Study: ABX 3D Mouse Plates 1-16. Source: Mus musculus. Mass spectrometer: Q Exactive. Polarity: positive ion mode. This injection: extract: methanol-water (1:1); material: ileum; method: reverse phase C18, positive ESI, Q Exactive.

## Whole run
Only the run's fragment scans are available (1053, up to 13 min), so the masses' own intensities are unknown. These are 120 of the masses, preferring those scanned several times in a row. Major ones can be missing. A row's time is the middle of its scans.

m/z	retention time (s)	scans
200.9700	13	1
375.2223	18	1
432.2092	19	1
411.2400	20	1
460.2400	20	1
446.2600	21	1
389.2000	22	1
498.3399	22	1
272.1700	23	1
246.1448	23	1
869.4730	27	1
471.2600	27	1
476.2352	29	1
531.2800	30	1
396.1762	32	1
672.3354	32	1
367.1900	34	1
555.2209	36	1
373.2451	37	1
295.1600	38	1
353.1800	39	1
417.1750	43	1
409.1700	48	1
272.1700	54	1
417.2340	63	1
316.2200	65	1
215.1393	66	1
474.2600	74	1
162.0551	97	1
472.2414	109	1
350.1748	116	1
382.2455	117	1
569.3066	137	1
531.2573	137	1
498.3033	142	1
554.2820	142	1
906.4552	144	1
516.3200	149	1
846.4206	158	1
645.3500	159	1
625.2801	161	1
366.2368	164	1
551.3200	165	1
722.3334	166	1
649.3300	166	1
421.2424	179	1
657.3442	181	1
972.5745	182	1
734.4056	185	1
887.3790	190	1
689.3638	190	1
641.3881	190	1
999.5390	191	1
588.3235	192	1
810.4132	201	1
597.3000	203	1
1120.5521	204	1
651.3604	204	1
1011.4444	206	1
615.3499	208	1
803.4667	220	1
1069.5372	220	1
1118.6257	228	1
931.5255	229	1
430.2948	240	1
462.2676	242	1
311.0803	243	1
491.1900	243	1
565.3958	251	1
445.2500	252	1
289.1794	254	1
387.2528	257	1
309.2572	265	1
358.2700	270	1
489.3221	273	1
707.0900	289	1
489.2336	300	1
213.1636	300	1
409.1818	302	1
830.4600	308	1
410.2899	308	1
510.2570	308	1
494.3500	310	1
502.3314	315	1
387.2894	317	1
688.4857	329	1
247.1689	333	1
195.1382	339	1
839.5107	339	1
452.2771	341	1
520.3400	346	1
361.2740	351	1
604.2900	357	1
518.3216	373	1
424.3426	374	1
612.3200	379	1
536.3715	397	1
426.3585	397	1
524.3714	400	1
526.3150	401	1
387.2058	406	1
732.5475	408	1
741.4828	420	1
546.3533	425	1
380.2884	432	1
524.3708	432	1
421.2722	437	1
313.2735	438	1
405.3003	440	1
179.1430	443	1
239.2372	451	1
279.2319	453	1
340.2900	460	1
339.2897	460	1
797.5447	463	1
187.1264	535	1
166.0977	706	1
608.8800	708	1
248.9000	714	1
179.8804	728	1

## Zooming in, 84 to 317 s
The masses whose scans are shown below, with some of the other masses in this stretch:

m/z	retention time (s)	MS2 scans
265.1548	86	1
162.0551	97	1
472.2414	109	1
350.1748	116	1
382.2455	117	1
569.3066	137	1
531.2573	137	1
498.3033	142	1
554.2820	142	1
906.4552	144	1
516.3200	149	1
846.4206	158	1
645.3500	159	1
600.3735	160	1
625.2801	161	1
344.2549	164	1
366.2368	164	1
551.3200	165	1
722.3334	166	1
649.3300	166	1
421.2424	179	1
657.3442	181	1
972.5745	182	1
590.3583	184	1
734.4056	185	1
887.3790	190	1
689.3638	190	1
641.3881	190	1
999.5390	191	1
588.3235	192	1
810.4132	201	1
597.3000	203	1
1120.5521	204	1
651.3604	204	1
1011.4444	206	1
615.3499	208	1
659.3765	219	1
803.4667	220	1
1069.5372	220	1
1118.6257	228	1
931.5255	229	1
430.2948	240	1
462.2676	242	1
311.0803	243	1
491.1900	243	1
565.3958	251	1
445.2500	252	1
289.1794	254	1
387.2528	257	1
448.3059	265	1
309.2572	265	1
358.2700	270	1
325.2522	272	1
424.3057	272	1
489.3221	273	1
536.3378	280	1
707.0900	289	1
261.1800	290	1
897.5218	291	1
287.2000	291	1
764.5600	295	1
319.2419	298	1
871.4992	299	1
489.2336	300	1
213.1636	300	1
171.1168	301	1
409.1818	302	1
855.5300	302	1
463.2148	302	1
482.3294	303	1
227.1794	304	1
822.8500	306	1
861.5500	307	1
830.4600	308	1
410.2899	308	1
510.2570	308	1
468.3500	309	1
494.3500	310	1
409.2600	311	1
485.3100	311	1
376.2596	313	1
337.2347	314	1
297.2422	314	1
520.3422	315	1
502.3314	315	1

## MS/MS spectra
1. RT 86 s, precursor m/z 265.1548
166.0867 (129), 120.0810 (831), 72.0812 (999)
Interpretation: The ion is C14H21N2O3+. (p = 1.00) Class: Carboxylic acids and derivatives.

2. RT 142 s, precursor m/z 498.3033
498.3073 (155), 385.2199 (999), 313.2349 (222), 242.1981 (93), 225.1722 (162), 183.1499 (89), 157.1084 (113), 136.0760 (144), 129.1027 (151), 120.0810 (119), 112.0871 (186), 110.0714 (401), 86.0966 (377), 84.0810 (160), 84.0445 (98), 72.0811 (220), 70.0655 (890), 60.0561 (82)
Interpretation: C28H38F2N5O+ fits the precursor's mass; [M+H]+ of C28H37F2N5O. Structure not assigned.

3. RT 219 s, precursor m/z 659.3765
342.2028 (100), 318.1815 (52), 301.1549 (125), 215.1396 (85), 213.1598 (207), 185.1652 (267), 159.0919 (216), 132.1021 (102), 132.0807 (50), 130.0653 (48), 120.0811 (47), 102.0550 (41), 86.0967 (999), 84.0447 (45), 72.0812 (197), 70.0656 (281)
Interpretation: The ion is C33H51N6O8+. (p = 1.00)

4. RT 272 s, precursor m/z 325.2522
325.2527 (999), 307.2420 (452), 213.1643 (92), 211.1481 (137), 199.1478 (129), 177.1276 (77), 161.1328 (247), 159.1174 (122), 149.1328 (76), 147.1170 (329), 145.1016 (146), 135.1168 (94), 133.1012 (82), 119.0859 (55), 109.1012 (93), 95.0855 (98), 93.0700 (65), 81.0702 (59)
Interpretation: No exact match. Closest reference: pregnenolone, CC(=O)C1CCC2C3CC=C4CC(O)CCC4(C)C3CCC12C ([M+H-H2O]+ 299.2369), shifted by +26.0157 (+C2H2). That gives C23H33O+. Suggests C2H2 more (two carbons and a double bond). The formula is firmer than the structure.

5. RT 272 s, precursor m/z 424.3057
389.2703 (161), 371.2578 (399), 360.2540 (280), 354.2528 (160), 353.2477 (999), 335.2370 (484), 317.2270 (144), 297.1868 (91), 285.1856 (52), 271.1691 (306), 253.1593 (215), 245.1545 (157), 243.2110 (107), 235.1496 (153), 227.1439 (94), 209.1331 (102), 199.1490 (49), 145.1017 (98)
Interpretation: The ion is C24H42NO5+. (p = 1.00)

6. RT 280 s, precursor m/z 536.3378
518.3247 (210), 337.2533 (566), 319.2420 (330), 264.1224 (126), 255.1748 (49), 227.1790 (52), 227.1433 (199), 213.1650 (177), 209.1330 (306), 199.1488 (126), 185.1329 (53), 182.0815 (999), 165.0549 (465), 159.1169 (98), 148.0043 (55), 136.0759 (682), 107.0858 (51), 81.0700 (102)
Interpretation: The ion is C33H46NO5+. (p = 1.00) Class: Steroids and steroid derivatives.

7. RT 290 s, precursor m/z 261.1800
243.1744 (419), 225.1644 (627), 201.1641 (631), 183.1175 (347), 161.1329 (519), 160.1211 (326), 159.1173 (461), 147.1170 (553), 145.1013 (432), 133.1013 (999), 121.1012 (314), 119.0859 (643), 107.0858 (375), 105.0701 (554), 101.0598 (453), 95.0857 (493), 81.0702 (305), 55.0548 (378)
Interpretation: By mass alone: 101.0598 C5H9O2+, 95.0857 C7H11+, 81.0702 C6H9+, 55.0548 C4H7+. No formula scored well. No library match.

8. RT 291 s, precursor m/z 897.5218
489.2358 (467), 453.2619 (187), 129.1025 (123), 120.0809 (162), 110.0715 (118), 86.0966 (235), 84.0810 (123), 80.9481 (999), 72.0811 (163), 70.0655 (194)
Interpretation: By mass alone: 120.0809 C8H10N+, 86.0966 C5H12N+, 84.0810 C5H10N+, 72.0811 C4H10N+, 70.0655 C4H8N+. Commonly read as 120.0809 (phenylalanine immonium), 86.0966 (leucine or isoleucine immonium), 70.0655 (proline immonium), though other structures fit. No formula scored well. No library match.

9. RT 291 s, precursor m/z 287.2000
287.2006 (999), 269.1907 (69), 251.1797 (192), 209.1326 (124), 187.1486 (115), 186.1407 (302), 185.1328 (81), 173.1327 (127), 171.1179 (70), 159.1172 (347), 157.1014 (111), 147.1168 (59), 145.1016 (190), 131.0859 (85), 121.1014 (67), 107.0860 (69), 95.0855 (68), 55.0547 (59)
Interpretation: The ion is C19H27O2+. (p = 0.98)

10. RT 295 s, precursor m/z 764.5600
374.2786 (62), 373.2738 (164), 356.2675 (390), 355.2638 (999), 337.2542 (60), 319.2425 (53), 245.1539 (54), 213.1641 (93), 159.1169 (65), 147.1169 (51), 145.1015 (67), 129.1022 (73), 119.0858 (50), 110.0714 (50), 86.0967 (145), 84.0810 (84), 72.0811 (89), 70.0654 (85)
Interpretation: By mass alone: 129.1022 C6H13N2O+, 86.0967 C5H12N+, 84.0810 C5H10N+, 72.0811 C4H10N+, 70.0654 C4H8N+. No formula scored well. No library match.

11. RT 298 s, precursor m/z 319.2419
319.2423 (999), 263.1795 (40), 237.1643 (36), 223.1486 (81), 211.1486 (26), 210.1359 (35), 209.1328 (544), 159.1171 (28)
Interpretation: Ion formula probably C24H31+. This scan alone may not settle the call. (p = 0.73)

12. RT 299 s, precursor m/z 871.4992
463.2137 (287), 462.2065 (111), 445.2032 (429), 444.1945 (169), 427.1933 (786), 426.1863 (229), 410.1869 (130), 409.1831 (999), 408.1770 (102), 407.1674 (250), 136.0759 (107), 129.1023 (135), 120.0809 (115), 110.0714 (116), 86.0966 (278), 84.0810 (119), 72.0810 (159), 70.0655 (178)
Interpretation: By mass alone: 129.1023 C6H13N2O+, 86.0966 C5H12N+, 84.0810 C5H10N+, 72.0810 C4H10N+, 70.0655 C4H8N+. Commonly read as 86.0966 (leucine or isoleucine immonium), 70.0655 (proline immonium), though other structures fit. No formula scored well. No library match.

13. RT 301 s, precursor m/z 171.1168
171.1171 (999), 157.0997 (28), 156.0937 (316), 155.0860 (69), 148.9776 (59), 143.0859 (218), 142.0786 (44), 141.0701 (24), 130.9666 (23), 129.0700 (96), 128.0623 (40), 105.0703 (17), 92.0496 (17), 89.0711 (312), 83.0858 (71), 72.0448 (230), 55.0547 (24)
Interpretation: The ion is C13H15+. (p = 0.98)

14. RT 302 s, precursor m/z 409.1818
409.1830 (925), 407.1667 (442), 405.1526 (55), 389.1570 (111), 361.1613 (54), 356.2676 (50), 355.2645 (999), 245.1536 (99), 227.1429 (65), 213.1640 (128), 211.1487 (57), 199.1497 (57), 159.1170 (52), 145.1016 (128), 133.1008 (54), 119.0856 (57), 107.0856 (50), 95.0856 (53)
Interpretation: By mass alone: 159.1170 C12H15+, 145.1016 C11H13+, 133.1008 C10H13+, 119.0856 C9H11+, 95.0856 C7H11+. No formula scored well. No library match.

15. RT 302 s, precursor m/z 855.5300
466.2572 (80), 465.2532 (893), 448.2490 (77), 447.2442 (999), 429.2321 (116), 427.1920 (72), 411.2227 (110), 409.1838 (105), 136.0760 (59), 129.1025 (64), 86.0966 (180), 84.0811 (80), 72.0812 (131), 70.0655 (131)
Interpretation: By mass alone: 129.1025 C6H13N2O+, 86.0966 C5H12N+, 84.0811 C5H10N+, 72.0812 C4H10N+, 70.0655 C4H8N+. Commonly read as 86.0966 (leucine or isoleucine immonium), though other structures fit. No formula scored well. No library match.

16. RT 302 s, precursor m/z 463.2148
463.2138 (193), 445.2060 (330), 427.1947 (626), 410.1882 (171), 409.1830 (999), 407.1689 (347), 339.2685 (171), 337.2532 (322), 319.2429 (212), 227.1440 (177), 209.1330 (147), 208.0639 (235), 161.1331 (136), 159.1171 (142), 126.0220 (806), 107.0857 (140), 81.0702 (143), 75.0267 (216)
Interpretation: Mass differences fit H2O to 445.2060, 2 H2O to 427.1947, 3 H2O to 409.1830. By mass alone: 161.1331 C12H17+, 159.1171 C12H15+, 107.0857 C8H11+, 81.0702 C6H9+. No formula scored well. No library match.

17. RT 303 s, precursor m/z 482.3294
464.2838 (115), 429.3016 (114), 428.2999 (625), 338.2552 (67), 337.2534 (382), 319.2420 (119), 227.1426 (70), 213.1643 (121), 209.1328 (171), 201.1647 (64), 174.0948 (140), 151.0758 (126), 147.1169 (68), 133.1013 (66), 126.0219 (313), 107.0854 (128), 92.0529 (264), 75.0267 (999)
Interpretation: [M+H]+ of C27H47NO4S; a weak lead is CSCCNC(=O)CCC(C)C1CCC2C3C(O)CC4CC(O)CCC4(C)C3CC(O)C12C or something close to it. (p = 0.52). Class: Steroids and steroid derivatives.
Ranked candidates for C27H47NO4S [M+H]+:
  CSCCNC(=O)CCC(C)C1CCC2C3C(O)CC4CC(O)CCC4(C)C3CC(O)C12C (40%)
  CSCCNC(=O)CCC(C)C1CCC2C3C(O)C(O)C4CC(O)CCC4(C)C3CCC12C (13%)
  other (47%)

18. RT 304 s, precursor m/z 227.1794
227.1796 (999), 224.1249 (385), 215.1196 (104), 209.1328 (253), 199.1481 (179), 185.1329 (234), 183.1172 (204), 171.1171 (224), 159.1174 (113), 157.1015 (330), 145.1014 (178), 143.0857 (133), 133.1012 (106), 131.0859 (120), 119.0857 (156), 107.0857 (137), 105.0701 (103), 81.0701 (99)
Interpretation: Mass differences fit C2H4 to 199.1481, C3H6 to 185.1329, C4H8 to 171.1171, C5H8 to 159.1174. Ion formula probably C17H23+. (p = 0.65)

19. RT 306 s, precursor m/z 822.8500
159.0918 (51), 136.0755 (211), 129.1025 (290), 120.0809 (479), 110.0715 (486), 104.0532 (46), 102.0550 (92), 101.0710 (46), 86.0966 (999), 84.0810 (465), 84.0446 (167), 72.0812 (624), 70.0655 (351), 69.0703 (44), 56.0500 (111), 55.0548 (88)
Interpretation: By mass alone: 120.0809 C8H10N+, 110.0715 C5H8N3+, 86.0966 C5H12N+, 84.0810 C5H10N+, 72.0812 C4H10N+. Commonly read as 120.0809 (phenylalanine immonium), 110.0715 (histidine immonium), 86.0966 (leucine or isoleucine immonium), though other structures fit. No formula scored well. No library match.

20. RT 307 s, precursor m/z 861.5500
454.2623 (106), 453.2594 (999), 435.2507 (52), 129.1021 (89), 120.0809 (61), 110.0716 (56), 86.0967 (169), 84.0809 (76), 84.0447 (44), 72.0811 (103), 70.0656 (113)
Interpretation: By mass alone: 129.1021 C6H13N2O+, 86.0967 C5H12N+, 84.0809 C5H10N+, 72.0811 C4H10N+, 70.0656 C4H8N+. Commonly read as 86.0967 (leucine or isoleucine immonium), though other structures fit. No formula scored well. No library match.

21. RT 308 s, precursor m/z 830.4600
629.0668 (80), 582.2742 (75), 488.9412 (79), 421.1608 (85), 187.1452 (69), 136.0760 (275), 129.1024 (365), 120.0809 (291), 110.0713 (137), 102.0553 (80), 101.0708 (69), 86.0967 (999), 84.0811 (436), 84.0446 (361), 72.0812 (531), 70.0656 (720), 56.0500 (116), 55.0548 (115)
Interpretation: By mass alone: 129.1024 C6H13N2O+, 86.0967 C5H12N+, 84.0811 C5H10N+, 72.0812 C4H10N+, 70.0656 C4H8N+. Commonly read as 86.0967 (leucine or isoleucine immonium), 84.0811 (lysine or pipecolate immonium), 70.0656 (proline immonium), though other structures fit. No formula scored well. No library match.

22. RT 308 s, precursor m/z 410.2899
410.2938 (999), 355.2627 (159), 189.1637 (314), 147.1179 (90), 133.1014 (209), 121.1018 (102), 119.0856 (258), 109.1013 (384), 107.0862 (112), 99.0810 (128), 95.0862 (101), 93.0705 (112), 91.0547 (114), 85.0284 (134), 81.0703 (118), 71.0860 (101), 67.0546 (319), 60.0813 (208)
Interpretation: By mass alone: 133.1014 C10H13+, 119.0856 C9H11+, 109.1013 C8H13+, 67.0546 C5H7+, 60.0813 C3H10N+. Candidate ion formulas, none certain: C23H40NO5+, score 0.85. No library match.

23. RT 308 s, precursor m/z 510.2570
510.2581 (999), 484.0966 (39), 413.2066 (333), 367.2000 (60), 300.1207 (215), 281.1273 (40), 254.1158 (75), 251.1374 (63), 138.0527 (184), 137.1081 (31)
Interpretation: C26H37N3NaO6+; most likely C26H37N3O6 as [M+Na]+. No structure assigned. (p = 0.82) Class: Carboxylic acids and derivatives.

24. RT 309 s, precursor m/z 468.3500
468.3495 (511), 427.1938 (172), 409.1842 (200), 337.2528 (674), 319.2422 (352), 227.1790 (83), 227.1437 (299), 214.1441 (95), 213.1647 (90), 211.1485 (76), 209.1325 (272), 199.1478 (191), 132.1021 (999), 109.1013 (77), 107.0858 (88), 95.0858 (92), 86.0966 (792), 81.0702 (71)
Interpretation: C30H46NO3+; most likely C30H49NO5 as [M+H-2H2O]+. No structure assigned. (p = 0.87) Class: Steroids and steroid derivatives.

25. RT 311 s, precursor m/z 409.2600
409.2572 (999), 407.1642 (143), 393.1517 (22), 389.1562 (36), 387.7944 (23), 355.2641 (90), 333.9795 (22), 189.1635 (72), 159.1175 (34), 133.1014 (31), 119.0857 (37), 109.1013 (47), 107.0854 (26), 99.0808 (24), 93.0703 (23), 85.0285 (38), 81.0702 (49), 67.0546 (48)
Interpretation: By mass alone: 119.0857 C9H11+, 109.1013 C8H13+, 85.0285 C4H5O2+, 81.0702 C6H9+, 67.0546 C5H7+. No formula scored well. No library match.

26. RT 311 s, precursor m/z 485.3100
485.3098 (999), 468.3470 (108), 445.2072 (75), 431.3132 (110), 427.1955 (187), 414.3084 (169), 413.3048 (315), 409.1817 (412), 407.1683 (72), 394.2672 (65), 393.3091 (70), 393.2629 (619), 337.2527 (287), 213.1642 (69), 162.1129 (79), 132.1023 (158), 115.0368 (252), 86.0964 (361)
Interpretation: By mass alone: 162.1129 C7H16NO3+, 132.1023 C6H14NO2+, 86.0964 C5H12N+. Commonly read as 86.0964 (leucine or isoleucine immonium), though other structures fit. No formula scored well. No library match.

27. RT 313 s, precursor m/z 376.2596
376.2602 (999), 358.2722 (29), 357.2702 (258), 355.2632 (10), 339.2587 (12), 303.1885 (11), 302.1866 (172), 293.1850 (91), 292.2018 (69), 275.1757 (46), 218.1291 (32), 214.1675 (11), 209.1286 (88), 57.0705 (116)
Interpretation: Ion formula probably C21H34N3O3+. (p = 0.81)

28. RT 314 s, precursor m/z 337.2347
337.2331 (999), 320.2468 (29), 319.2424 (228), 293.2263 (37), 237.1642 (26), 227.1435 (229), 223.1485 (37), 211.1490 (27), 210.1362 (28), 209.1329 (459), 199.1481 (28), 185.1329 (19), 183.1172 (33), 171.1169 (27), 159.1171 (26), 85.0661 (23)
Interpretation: No formula scored well. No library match.

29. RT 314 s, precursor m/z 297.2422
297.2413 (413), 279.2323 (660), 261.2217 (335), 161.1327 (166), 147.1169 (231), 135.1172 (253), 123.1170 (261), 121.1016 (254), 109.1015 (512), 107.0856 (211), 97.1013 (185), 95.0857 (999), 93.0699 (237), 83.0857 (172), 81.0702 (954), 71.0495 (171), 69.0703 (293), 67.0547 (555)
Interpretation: Mass differences fit H2O to 279.2323, 2 H2O to 261.2217. Tentatively the lipid FA 18:1;O2 (C18H34O4, [M+H-H2O]+). (p = 0.55)

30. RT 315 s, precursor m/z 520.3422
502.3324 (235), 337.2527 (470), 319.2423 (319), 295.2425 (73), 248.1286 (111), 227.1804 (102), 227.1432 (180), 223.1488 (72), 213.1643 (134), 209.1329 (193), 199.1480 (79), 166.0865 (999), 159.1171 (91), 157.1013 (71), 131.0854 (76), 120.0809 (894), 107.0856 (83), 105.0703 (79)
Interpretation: Mass differences fit H2O to 502.3324. Likely Phe-CA, CC(CCC(=O)NC(Cc1ccccc1)C(=O)O)C1CCC2C3C(O)CC4CC(O)CCC4(C)C3CC(O)C12C (C33H49NO6, [M+H-2H2O]+). (p = 0.86).
Ranked candidates for C33H49NO6 [M+H-2H2O]+:
  Phe-CA, CC(CCC(=O)NC(Cc1ccccc1)C(=O)O)C1CCC2C3C(O)CC4CC(O)CCC4(C)C3CC(O)C12C (86%)
  other (14%)

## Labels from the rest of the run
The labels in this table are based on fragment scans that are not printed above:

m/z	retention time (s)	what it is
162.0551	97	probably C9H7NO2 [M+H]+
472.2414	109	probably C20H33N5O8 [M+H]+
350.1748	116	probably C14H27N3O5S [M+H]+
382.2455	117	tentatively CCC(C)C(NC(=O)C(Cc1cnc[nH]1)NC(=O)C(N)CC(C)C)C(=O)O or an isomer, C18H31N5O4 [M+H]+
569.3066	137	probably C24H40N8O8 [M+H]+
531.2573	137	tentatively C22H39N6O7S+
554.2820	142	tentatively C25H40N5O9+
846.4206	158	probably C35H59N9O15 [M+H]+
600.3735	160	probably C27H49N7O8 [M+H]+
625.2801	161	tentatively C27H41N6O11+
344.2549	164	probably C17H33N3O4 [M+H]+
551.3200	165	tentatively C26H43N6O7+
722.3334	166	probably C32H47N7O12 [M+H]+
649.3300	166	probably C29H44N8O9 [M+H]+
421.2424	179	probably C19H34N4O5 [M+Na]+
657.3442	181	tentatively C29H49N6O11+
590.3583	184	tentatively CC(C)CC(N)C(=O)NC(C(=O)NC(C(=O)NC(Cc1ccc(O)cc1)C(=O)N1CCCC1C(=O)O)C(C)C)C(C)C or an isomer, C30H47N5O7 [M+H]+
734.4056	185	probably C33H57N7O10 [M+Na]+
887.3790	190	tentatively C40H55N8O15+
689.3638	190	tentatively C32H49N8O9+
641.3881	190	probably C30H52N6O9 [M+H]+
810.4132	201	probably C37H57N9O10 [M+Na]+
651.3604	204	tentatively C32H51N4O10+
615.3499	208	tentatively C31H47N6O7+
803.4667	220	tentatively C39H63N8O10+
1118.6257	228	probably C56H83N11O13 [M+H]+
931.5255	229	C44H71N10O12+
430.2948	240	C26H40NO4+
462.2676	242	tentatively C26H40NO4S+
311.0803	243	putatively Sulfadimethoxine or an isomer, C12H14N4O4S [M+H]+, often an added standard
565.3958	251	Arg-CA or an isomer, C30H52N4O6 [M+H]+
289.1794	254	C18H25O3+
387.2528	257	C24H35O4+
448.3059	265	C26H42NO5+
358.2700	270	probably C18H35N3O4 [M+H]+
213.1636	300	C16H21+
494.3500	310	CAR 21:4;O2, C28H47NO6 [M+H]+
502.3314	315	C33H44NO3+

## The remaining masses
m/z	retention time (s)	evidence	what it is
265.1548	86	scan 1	C14H21N2O3+
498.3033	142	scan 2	probably C28H37F2N5O [M+H]+
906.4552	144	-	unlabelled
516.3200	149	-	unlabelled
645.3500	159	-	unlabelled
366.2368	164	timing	probably [M+Na]+ of the molecule that gives 344.2549 (C17H33N3O4)
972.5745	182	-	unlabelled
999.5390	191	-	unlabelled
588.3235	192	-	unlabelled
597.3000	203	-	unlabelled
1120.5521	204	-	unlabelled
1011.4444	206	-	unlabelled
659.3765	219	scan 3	C33H51N6O8+
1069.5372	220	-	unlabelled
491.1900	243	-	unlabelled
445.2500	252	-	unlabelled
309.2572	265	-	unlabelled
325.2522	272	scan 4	C23H33O+
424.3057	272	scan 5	C24H42NO5+
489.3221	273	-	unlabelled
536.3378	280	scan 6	C33H46NO5+
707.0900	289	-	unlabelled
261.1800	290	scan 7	unlabelled
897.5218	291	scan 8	unlabelled
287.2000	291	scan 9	C19H27O2+
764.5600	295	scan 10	unlabelled
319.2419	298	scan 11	tentatively C24H31+
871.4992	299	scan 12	unlabelled
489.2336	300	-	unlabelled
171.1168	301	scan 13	C13H15+
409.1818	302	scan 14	unlabelled
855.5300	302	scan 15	unlabelled
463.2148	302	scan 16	unlabelled
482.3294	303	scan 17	tentatively CSCCNC(=O)CCC(C)C1CCC2C3C(O)CC4CC(O)CCC4(C)C3CC(O)C12C or an isomer, C27H47NO4S [M+H]+
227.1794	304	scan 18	tentatively C17H23+
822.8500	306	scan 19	unlabelled
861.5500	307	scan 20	unlabelled
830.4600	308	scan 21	unlabelled
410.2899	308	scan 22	unlabelled
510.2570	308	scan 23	probably C26H37N3O6 [M+Na]+
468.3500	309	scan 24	probably C30H49NO5 [M+H-2H2O]+
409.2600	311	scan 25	unlabelled
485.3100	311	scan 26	unlabelled
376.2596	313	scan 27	tentatively C21H34N3O3+
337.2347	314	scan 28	unlabelled
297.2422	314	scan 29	tentatively FA 18:1;O2, C18H34O4 [M+H-H2O]+
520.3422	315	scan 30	likely Phe-CA, C33H49NO6 [M+H-2H2O]+

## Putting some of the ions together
- At 164 s, 2 masses probably come from one molecule, C17H33N3O4: 344.2549 [M+H]+ and 366.2368 [M+Na]+.